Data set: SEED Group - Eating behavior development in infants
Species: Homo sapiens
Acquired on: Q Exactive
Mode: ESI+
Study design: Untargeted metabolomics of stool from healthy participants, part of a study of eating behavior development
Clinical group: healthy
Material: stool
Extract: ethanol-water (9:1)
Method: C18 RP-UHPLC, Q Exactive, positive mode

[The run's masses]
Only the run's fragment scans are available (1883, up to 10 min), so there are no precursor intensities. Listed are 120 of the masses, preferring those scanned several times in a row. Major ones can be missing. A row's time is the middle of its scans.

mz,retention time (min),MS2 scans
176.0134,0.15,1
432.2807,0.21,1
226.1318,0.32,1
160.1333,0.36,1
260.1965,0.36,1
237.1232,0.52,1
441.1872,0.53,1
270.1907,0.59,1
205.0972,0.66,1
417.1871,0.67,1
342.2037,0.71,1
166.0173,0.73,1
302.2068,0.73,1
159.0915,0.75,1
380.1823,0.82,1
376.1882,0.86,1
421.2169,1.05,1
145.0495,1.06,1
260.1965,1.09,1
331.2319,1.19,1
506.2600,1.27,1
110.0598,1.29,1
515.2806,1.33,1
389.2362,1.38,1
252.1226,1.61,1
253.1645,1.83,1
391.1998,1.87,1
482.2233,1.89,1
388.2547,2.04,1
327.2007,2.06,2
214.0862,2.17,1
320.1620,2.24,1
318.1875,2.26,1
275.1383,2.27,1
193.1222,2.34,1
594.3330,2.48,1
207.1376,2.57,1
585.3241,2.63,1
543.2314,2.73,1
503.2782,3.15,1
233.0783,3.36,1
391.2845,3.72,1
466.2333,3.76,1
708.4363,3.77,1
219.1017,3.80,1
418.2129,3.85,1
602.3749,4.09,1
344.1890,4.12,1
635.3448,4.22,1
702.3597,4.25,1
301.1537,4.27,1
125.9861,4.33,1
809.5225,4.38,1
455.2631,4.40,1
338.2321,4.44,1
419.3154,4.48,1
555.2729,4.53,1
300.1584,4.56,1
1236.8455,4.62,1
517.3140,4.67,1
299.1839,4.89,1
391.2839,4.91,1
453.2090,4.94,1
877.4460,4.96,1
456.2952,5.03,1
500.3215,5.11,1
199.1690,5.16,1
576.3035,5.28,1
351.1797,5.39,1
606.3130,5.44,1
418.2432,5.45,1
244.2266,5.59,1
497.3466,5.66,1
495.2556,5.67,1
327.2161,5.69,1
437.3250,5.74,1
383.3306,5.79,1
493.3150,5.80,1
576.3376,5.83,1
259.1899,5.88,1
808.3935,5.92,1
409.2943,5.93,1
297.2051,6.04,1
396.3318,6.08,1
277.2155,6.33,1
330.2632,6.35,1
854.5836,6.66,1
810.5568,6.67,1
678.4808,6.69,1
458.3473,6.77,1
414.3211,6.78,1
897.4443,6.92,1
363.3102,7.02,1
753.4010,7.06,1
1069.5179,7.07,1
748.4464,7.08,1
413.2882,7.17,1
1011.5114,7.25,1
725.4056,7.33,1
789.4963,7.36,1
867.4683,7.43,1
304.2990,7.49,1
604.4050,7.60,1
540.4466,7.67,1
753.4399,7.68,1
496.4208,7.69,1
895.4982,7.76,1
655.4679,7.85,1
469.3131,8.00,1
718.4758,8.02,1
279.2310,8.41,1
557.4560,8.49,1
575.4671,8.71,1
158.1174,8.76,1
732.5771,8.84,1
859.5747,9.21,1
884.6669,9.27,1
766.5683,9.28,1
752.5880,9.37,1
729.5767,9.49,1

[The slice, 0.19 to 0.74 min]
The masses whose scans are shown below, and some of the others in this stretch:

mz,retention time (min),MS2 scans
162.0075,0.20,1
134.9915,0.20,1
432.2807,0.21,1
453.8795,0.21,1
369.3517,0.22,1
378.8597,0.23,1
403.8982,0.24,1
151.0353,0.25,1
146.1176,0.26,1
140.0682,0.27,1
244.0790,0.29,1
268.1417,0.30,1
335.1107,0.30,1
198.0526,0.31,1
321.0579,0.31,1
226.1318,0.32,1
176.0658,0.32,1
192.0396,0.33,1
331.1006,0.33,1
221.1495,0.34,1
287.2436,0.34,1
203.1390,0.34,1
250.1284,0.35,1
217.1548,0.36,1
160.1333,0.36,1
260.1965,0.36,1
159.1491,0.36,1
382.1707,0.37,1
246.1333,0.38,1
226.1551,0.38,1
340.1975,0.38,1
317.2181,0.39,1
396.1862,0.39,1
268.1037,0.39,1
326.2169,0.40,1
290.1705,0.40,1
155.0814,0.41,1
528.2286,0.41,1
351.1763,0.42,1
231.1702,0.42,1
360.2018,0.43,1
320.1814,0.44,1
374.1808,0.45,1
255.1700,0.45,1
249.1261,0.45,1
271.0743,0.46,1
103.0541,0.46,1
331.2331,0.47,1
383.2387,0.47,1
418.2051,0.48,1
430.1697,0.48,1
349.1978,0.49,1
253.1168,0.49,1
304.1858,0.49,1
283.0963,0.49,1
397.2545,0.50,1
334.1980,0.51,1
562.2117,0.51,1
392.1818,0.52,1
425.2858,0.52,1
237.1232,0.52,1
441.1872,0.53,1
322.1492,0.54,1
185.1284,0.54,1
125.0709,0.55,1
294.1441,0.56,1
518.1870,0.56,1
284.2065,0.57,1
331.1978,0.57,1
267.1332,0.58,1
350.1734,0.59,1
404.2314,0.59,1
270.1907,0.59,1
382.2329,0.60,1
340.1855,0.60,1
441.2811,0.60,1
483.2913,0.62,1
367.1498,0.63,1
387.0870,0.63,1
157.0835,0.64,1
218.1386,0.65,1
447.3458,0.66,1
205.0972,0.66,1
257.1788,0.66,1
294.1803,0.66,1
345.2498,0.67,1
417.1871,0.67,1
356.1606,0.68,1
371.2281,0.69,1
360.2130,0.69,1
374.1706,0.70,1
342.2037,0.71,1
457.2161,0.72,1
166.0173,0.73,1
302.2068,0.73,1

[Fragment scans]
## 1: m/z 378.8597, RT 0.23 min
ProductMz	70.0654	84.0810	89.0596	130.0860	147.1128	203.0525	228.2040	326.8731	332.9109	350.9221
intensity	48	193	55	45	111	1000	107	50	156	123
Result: By mass alone: 147.1128 C6H15N2O2+, 89.0596 C4H9O2+, 84.0810 C5H10N+. Commonly read as 84.0810 (lysine or pipecolate immonium), though other structures fit.

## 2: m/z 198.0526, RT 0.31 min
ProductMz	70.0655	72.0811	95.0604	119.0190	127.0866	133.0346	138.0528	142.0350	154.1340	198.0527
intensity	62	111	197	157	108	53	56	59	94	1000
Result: Best ion formula, uncertain: C7H13KNO3+. This ion alone may not settle the call.

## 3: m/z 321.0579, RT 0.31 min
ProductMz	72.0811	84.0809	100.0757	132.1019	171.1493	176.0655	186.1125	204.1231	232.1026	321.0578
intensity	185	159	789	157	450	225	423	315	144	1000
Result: By mass alone: 84.0809 C5H10N+, 72.0811 C4H10N+. Commonly read as 84.0809 (lysine or pipecolate immonium), though other structures fit.

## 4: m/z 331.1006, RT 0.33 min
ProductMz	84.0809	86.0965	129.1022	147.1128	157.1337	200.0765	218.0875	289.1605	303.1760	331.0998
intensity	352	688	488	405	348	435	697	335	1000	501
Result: By mass alone: 147.1128 C6H15N2O2+, 86.0965 C5H12N+, 84.0809 C5H10N+. Commonly read as 86.0965 (leucine or isoleucine immonium), 84.0809 (lysine or pipecolate immonium), though other structures fit.

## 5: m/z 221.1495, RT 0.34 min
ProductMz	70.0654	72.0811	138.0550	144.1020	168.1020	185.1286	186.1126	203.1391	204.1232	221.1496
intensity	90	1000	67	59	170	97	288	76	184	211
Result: C9H21N2O4+; most likely C9H20N2O4 as [M+H]+. No structure assigned. (p = 0.97). Class: Organooxygen compounds.
Chance of each structure for C9H20N2O4 [M+H]+:
  NCCCCNCC(=O)C(O)C(O)CO (in silico) 0.18
  2-(4-aminobutylamino)oxane-3,4,5-triol, NCCCCNC1OCC(O)C(O)C1O 0.07
  other 0.75

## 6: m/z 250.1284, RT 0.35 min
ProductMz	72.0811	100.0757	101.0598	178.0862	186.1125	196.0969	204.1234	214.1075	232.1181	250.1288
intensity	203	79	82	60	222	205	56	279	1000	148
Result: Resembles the [M+H]+ spectrum of a known compound (CC(CO)NC(C=O)C(O)C(O)C(O)CO, m/z 238.1285); the precursor differs by +C. Likely C10H19NO6, observed as [M+H]+. The formula is firmer than the structure.

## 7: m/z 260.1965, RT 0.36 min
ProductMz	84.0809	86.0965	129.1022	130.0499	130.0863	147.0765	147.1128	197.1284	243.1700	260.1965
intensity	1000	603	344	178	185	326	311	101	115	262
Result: Putatively Lysyl-Isoleucine (C12H25N3O3, [M+H]+): CCC(C)C(NC(=O)C(N)CCCCN)C(=O)O Ambiguous: isoleucyl-lysine (CCC(C)C(N)C(=O)NC(CCCCN)C(=O)O) fits too.

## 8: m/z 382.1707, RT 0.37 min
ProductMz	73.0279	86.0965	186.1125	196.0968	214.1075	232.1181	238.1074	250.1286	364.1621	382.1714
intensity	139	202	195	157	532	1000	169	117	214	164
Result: Peaks explained: 364.1621 C15H26NO9+, 232.1181 C10H18NO5+, 214.1075 C10H16NO4+. C15H28NO10+; most likely C15H27NO10 as [M+H]+. No structure assigned. (p = 0.96) Class: Carboxylic acids and derivatives.

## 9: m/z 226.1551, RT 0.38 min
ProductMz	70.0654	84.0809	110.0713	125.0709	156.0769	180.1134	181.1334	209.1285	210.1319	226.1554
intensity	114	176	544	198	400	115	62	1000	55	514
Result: Peaks explained: 209.1285 C11H17N2O2+, 156.0769 C6H10N3O2+, 125.0709 C6H9N2O+, 110.0713 C5H8N3+. Ion formula C11H20N3O2+; adduct and structure open. (p = 0.95)

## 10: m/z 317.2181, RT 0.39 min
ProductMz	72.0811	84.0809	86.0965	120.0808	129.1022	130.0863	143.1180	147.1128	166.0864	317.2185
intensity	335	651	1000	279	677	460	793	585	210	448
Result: C14H29N4O4+; most likely C14H28N4O4 as [M+H]+. No structure assigned. (p = 0.95).
Chance of each structure for C14H28N4O4 [M+H]+:
  leucylglycyllysine, CC(C)CC(N)C(=O)NCC(=O)NC(CCCCN)C(=O)O 0.09
  isoleucylglycyllysine, CCC(C)C(N)C(=O)NCC(=O)NC(CCCCN)C(=O)O 0.07
  glycylisoleucyllysine, CCC(C)C(NC(=O)CN)C(=O)NC(CCCCN)C(=O)O 0.04
  other 0.80

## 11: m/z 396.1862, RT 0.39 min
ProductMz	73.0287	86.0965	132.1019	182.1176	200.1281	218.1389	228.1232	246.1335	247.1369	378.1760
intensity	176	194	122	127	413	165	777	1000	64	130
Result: Neutral losses: H2O to 378.1760. Peaks explained: 246.1335 C11H20NO5+, 228.1232 C11H18NO4+. C16H30NO10+; most likely C16H29NO10 as [M+H]+. No structure assigned. (p = 0.79)

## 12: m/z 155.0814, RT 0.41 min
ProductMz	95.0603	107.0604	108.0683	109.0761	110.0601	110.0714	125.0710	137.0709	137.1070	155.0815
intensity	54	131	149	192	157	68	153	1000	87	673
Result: C7H11N2O2+; most likely C7H10N2O2 as [M+H]+. No structure assigned. (p = 0.90)

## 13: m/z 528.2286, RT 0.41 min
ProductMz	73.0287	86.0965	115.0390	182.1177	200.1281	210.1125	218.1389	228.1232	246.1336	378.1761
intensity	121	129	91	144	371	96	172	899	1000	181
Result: Ion formula C21H38NO14+; adduct and structure open. (p = 0.90)

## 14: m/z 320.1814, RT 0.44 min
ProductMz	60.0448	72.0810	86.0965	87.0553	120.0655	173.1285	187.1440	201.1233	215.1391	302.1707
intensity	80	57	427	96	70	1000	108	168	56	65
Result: C13H26N3O6+; most likely C13H25N3O6 as [M+H]+. No structure assigned. (p = 0.95). Class: Polypeptides.
Chance of each structure for C13H25N3O6 [M+H]+:
  Thr-Leu-Ser, CC(C)CC(NC(=O)C(N)C(C)O)C(=O)NC(CO)C(=O)O 0.06
  Ser-Leu-Thr, CC(C)CC(NC(=O)C(N)CO)C(=O)NC(C(=O)O)C(C)O 0.04
  other 0.90

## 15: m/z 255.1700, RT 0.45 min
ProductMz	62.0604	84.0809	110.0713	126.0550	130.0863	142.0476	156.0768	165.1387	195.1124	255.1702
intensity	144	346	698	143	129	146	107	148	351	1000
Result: C13H23N2O3+; most likely C13H22N2O3 as [M+H]+. No structure assigned. This scan alone may not settle the call. (p = 0.76)

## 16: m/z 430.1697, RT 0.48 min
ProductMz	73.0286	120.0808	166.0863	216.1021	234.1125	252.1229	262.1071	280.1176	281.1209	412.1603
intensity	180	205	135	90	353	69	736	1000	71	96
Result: C19H28NO10+; most likely C19H27NO10 as [M+H]+. No structure assigned. (p = 0.98) Class: Carboxylic acids and derivatives.

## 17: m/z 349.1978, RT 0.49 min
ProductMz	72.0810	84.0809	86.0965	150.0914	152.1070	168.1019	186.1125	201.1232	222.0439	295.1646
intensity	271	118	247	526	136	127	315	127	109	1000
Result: C15H29N2O7+; most likely C15H28N2O7 as [M+H]+. No structure assigned. (p = 0.92) Class: Carboxylic acids and derivatives.

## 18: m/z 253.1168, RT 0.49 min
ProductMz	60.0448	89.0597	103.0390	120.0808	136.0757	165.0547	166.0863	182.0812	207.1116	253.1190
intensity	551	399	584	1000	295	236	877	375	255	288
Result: Neutral losses: CH2O2 to 207.1116. Likely Ser-phe, NC(CO)C(=O)NC(Cc1ccccc1)C(=O)O or a close isomer (C12H16N2O4, [M+H]+). (p = 0.75)

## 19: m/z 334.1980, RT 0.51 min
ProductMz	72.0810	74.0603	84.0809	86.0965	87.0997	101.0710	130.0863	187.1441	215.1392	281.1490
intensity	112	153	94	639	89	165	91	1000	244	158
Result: Fragment formulas: 281.1490 C14H21N2O4+, 215.1392 C10H19N2O3+, 187.1441 C9H19N2O2+, 101.0710 C4H9N2O+, 86.0965 C5H12N+, 74.0603 C3H8NO+. C14H28N3O6+; most likely C14H27N3O6 as [M+H]+. No structure assigned. (p = 0.95). Class: Polypeptides.
Chance of each structure for C14H27N3O6 [M+H]+:
  Thr-Leu-Thr, CC(C)CC(NC(=O)C(N)C(C)O)C(=O)NC(C(=O)O)C(C)O 0.19
  Thr-Ile-Thr, CCC(C)C(NC(=O)C(N)C(C)O)C(=O)NC(C(=O)O)C(C)O 0.11
  other 0.70

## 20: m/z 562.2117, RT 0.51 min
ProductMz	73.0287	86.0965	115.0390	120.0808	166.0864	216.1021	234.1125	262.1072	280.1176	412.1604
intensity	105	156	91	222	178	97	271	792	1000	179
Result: Peaks explained: 280.1176 C14H18NO5+, 262.1072 C14H16NO4+, 234.1125 C13H16NO3+, 120.0808 C8H10N+. Best ion formula, uncertain: C24H36NO14+. (p = 0.74)

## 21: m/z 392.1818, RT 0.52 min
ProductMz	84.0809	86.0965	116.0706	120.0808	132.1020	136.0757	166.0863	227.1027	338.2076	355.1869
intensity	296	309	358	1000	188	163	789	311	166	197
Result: C19H26N3O6+; most likely C19H25N3O6 as [M+H]+. No structure assigned. (p = 0.94).
Chance of each structure for C19H25N3O6 [M+H]+:
  Glu-Phe-Pro, NC(CCC(=O)O)C(=O)NC(Cc1ccccc1)C(=O)N1CCCC1C(=O)O 0.20
  other 0.80

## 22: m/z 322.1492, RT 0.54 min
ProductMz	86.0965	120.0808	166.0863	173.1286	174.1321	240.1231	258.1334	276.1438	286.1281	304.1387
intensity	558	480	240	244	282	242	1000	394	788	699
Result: C13H24NO8+; most likely C13H23NO8 as [M+H]+. No structure assigned. (p = 0.95) Class: Carboxylic acids and derivatives.

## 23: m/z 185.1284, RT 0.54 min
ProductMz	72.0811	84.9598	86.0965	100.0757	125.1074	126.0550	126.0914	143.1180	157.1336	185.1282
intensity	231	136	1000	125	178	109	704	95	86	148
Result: C9H17N2O2+; most likely C9H16N2O2 as [M+H]+. No structure assigned. (p = 0.76).
Chance of each structure for C9H16N2O2 [M+H]+:
  N-[3-(2-oxopyrrolidin-1-yl)propyl]acetamide, CC(=O)NCCCN1CCCC1=O 0.25
  N-(4-acetamidobutyl)prop-2-enamide, C=CC(=O)NCCCCNC(C)=O (in silico) 0.03
  other 0.72

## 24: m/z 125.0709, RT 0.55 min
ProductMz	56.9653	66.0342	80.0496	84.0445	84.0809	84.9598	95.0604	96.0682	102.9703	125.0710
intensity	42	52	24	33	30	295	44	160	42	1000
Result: Neutral losses: CH2O to 95.0604. Fragments: 95.0604 C5H7N2+, 84.0445 C4H6NO+, 66.0342 C4H4N+. C6H9N2O+; most likely C6H8N2O as [M+H]+. No structure assigned.

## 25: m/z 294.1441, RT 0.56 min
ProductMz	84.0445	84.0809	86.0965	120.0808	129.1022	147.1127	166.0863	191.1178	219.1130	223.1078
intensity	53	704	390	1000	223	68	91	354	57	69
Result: Tentatively Gln-Phe, NC(=O)CCC(N)C(=O)NC(Cc1ccccc1)C(=O)O or a related isomer (C14H19N3O4, [M+H]+). (p = 0.60) Class: Carboxylic acids and derivatives.

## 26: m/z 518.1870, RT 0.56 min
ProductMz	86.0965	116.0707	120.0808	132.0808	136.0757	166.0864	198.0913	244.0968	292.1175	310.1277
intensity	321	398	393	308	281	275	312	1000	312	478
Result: Peaks explained: 310.1277 C15H20NO6+, 244.0968 C14H14NO3+, 116.0707 C5H10NO2+. Best ion formula, uncertain: C22H32NO13+. (p = 0.61)

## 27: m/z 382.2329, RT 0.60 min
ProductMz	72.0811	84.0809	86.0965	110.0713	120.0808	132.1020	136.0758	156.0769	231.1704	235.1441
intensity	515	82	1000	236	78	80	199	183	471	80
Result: Best ion formula, uncertain: C19H32N3O5+. (p = 0.53)

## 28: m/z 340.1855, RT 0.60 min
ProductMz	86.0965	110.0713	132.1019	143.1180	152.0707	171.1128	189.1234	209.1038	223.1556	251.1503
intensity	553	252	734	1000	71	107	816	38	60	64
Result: By mass alone: 86.0965 C5H12N+. Commonly read as 86.0965 (leucine or isoleucine immonium), though other structures fit. Tentative formulas, best first: C16H26N3O5+ 0.29.

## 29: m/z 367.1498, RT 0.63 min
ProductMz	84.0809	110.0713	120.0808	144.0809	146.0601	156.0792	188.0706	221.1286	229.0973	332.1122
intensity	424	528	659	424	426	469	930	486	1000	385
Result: C17H23N2O7+; most likely C17H22N2O7 as [M+H]+. No structure assigned. (p = 0.96).
Chance of each structure for C17H22N2O7 [M+H]+:
  1-beta-D-Glucopyranosyl-L-tryptophan, NC(Cc1cn(C2OC(CO)C(O)C(O)C2O)c2ccccc12)C(=O)O 0.09
  Tryptophan 2-C-mannoside, NC(Cc1c(C2OC(CO)C(O)C(O)C2O)[nH]c2ccccc12)C(=O)O 0.06
  other 0.85

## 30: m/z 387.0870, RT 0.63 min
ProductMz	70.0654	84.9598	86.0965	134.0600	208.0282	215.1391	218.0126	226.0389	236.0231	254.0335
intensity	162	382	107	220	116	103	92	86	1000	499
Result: By mass alone: 86.0965 C5H12N+, 70.0654 C4H8N+. Commonly read as 70.0654 (proline immonium), though other structures fit. Tentative formulas, best first: C17H21Cl2N2O4+ 0.12.

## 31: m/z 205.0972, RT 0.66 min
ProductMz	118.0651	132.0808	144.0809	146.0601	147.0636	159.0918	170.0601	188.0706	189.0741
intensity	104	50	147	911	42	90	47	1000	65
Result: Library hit: Tryptophan; C11H12N2O2; [M+H]+; NC(Cc1c[nH]c2ccccc12)C(=O)O. Ambiguous: O=C(O)CNCc1c[nH]c2ccccc12 fits too.

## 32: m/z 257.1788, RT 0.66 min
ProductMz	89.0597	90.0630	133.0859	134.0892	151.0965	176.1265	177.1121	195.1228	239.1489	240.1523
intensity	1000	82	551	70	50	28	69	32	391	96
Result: Best ion formula, uncertain: C10H26NO6+. What was isolated is the M+1 isotope of that ion. (p = 0.51)

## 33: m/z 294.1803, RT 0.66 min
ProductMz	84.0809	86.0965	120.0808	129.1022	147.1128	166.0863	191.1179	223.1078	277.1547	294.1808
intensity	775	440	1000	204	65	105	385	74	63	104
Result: Assigned ions: 191.1179 C11H15N2O+, 120.0808 C8H10N+, 86.0965 C5H12N+, 84.0809 C5H10N+. Ion formula C15H24N3O3+; adduct and structure open. (p = 0.99)

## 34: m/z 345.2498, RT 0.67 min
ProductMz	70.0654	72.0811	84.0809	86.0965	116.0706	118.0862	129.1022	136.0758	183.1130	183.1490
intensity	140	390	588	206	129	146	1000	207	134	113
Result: Peaks explained: 136.0758 C8H10NO+, 129.1022 C6H13N2O+, 118.0862 C5H12NO2+, 86.0965 C5H12N+, 84.0809 C5H10N+, 72.0811 C4H10N+. C16H33N4O4+; most likely C16H32N4O4 as [M+H]+. No structure assigned. (p = 0.96). Class: Polypeptides.
Chance of each structure for C16H32N4O4 [M+H]+:
  Lys-Val-Val, CC(C)C(NC(=O)C(NC(=O)C(N)CCCCN)C(C)C)C(=O)O 0.44
  other 0.56

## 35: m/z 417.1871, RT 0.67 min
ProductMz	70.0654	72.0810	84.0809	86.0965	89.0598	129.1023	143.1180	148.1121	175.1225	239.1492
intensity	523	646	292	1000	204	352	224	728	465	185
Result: By mass alone: 148.1121 C10H14N+, 86.0965 C5H12N+, 84.0809 C5H10N+, 72.0810 C4H10N+, 70.0654 C4H8N+. Commonly read as 86.0965 (leucine or isoleucine immonium), 84.0809 (lysine or pipecolate immonium), 70.0654 (proline immonium), though other structures fit. Tentative formulas, best first: C18H29N2O9+ 0.10.

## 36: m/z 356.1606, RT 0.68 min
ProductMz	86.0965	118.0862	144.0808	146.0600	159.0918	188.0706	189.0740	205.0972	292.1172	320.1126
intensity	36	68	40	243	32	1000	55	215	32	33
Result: Best ion formula, uncertain: C19H22N3O4+. (p = 0.77).
Chance of each structure for C19H21N3O4 [M+H]+:
  Cc1noc(C)c1CCC(=O)NC(Cc1c[nH]c2ccccc12)C(=O)O 0.20
  Cc1ncc(CO)c(CNC(Cc2c[nH]c3ccccc23)C(=O)O)c1O 0.04
  other 0.76

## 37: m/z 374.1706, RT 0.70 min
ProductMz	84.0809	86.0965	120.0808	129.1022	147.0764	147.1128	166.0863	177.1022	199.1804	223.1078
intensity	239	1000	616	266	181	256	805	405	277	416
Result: By mass alone: 147.1128 C6H15N2O2+, 147.0764 C5H11N2O3+, 120.0808 C8H10N+, 86.0965 C5H12N+, 84.0809 C5H10N+. Commonly read as 120.0808 (phenylalanine immonium), 86.0965 (leucine or isoleucine immonium), 84.0809 (lysine or pipecolate immonium), though other structures fit. Tentative formulas, best first: C19H24N3O5+ 0.68. If right, neutral C19H23N3O5, [M+H]+.

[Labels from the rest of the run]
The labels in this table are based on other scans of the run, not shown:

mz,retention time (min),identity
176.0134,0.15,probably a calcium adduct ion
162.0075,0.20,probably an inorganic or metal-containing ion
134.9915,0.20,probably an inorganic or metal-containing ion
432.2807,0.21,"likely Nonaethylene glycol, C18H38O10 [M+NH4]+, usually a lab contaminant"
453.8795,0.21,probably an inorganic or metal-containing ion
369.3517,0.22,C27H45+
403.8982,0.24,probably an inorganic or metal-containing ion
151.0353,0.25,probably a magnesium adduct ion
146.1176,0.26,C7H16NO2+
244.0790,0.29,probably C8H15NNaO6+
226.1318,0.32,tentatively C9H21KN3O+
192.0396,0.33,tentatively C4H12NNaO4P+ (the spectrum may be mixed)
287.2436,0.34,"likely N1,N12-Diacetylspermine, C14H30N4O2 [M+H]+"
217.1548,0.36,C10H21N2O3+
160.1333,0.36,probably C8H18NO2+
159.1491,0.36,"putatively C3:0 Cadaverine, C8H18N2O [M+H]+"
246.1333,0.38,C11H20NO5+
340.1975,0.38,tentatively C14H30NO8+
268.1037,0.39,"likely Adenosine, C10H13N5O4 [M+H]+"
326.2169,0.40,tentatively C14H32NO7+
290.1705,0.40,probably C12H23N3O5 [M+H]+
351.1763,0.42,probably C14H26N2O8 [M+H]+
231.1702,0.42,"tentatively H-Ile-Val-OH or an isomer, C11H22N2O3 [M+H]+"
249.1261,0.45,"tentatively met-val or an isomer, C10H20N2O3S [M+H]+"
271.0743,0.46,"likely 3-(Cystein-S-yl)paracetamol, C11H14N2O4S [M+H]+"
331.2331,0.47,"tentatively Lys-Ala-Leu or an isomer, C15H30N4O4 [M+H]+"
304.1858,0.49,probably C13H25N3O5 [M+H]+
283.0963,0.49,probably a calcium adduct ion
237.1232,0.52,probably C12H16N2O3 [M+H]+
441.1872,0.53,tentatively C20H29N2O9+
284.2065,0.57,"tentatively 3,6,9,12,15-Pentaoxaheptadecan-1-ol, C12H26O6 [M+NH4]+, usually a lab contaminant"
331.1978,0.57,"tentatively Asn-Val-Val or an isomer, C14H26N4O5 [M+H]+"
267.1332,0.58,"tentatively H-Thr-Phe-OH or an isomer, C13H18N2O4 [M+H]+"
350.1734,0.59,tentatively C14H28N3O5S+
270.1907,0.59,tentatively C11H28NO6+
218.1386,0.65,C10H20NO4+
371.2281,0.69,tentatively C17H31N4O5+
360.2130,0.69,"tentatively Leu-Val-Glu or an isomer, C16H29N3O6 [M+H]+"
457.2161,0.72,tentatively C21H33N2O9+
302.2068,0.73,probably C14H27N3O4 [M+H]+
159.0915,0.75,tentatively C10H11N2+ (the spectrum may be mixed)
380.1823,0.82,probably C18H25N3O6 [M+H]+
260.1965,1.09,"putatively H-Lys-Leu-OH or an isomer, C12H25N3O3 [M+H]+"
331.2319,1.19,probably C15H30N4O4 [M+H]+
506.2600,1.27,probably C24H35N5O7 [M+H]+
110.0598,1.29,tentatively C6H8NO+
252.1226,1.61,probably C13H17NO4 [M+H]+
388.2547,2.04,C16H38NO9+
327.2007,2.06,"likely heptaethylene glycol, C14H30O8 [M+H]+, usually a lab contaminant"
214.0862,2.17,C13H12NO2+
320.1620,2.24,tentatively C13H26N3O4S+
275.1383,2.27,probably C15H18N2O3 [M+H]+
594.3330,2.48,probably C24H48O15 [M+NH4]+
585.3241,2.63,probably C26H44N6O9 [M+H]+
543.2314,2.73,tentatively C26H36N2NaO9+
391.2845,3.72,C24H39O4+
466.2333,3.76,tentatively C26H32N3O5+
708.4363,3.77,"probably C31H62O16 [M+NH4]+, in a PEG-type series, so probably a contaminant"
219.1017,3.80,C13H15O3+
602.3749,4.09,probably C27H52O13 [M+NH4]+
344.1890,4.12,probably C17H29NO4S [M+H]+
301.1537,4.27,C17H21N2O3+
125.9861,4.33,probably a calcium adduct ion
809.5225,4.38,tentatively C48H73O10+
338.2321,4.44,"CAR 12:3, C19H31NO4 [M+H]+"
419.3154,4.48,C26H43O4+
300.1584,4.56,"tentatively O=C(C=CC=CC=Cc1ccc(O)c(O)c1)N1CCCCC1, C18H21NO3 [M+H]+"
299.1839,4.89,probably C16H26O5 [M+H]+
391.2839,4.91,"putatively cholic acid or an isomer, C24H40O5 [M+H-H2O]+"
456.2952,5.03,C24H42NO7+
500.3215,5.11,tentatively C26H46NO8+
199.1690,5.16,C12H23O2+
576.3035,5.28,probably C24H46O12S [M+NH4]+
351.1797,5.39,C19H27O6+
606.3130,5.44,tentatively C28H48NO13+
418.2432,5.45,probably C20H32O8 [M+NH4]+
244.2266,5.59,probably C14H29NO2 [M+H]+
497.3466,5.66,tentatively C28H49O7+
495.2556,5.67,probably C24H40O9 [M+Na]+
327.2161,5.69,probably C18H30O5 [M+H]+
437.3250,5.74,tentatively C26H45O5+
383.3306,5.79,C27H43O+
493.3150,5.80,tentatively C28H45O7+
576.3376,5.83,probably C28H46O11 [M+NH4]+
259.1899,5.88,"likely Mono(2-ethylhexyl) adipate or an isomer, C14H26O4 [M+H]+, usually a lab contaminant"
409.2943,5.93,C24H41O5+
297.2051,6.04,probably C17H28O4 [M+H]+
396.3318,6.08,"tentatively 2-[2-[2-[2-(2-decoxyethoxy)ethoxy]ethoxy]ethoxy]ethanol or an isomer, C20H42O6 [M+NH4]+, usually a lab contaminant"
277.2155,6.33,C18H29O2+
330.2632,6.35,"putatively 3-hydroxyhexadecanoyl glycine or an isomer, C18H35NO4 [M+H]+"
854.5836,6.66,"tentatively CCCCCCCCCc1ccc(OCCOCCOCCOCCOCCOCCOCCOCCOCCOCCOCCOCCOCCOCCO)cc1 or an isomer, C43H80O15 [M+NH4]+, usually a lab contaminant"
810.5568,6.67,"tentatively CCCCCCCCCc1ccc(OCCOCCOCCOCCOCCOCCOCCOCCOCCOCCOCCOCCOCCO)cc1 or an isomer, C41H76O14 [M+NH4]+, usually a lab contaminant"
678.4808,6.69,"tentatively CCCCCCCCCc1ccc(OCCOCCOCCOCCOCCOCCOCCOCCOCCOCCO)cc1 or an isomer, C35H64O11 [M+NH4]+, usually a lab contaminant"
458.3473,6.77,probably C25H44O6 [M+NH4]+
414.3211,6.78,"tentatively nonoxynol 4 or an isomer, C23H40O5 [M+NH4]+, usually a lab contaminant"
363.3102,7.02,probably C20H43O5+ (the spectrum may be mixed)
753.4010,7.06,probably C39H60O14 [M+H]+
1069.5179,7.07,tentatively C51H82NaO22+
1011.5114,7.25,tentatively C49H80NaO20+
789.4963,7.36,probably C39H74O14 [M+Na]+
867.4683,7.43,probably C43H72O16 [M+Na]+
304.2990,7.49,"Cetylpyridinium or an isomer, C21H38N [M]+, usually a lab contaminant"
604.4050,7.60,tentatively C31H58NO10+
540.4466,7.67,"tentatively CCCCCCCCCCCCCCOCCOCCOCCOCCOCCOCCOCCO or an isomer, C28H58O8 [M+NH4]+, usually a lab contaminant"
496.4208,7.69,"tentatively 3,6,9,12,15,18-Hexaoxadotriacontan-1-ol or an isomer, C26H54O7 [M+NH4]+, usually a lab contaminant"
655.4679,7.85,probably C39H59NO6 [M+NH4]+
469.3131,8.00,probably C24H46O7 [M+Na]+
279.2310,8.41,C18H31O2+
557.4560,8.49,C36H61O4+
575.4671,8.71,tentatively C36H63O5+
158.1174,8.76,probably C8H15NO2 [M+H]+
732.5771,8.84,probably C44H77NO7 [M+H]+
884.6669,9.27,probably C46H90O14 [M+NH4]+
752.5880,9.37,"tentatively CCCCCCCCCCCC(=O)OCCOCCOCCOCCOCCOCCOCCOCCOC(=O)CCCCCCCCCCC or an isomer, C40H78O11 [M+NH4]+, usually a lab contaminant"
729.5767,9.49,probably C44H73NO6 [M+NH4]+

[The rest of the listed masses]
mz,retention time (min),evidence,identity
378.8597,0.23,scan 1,unlabelled
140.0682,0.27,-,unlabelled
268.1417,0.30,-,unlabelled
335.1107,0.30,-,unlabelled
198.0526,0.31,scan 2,tentatively C7H13KNO3+
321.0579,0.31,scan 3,unlabelled
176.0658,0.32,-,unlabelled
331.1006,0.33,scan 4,unlabelled
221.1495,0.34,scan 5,probably C9H20N2O4 [M+H]+
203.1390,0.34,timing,probably [M+H-H2O]+ of the molecule that gives 221.1495 (C9H20N2O4)
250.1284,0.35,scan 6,probably C10H19NO6 [M+H]+
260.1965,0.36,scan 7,"putatively Lysyl-Isoleucine or an isomer, C12H25N3O3 [M+H]+"
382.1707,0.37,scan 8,probably C15H27NO10 [M+H]+
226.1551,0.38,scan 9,C11H20N3O2+
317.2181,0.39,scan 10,probably C14H28N4O4 [M+H]+
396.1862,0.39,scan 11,probably C16H29NO10 [M+H]+
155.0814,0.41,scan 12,probably C7H10N2O2 [M+H]+
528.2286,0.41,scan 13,C21H38NO14+
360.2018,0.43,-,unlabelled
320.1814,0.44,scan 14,probably C13H25N3O6 [M+H]+
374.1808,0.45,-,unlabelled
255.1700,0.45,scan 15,probably C13H22N2O3 [M+H]+
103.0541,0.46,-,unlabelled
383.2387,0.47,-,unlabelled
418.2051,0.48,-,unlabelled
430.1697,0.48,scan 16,probably C19H27NO10 [M+H]+
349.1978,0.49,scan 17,probably C15H28N2O7 [M+H]+
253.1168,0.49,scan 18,"likely Ser-phe or an isomer, C12H16N2O4 [M+H]+"
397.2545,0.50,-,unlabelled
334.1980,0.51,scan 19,probably C14H27N3O6 [M+H]+
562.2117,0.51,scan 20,tentatively C24H36NO14+
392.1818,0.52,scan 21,probably C19H25N3O6 [M+H]+
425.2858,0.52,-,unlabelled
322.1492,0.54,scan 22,probably C13H23NO8 [M+H]+
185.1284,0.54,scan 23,probably C9H16N2O2 [M+H]+
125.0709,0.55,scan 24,probably C6H8N2O [M+H]+
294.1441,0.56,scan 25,"tentatively Gln-Phe or an isomer, C14H19N3O4 [M+H]+"
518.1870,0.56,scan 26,tentatively C22H32NO13+
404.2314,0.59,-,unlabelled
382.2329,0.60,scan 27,tentatively C19H32N3O5+
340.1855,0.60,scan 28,unlabelled
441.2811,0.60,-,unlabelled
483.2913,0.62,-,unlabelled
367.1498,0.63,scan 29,probably C17H22N2O7 [M+H]+
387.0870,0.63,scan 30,unlabelled
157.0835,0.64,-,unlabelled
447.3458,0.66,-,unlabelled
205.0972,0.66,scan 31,"putatively Tryptophan or an isomer, C11H12N2O2 [M+H]+"
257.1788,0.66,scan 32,perhaps an isotope peak of C10H26NO6+
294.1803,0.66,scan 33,C15H24N3O3+
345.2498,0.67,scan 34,probably C16H32N4O4 [M+H]+
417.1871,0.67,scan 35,unlabelled
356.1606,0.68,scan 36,tentatively C19H22N3O4+
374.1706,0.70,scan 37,unlabelled
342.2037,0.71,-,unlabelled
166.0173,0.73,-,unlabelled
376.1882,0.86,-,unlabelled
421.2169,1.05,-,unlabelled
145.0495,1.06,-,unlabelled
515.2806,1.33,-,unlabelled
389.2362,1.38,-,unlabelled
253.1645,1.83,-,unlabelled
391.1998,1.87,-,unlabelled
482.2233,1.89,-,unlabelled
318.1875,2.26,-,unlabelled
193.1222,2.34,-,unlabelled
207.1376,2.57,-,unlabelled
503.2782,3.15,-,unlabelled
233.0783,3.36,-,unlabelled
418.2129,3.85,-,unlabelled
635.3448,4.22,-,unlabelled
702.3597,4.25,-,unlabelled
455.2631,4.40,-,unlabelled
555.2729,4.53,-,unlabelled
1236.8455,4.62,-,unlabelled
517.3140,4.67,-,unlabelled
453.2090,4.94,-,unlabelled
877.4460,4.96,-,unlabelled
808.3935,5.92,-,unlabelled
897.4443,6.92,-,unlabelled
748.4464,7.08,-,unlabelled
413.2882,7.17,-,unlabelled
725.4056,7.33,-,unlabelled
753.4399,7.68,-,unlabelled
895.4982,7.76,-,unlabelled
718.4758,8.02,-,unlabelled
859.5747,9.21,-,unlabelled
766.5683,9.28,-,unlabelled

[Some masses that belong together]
- At 0.34 min, 2 masses probably come from one molecule, C9H20N2O4: 221.1495 [M+H]+ and 203.1390 [M+H-H2O]+.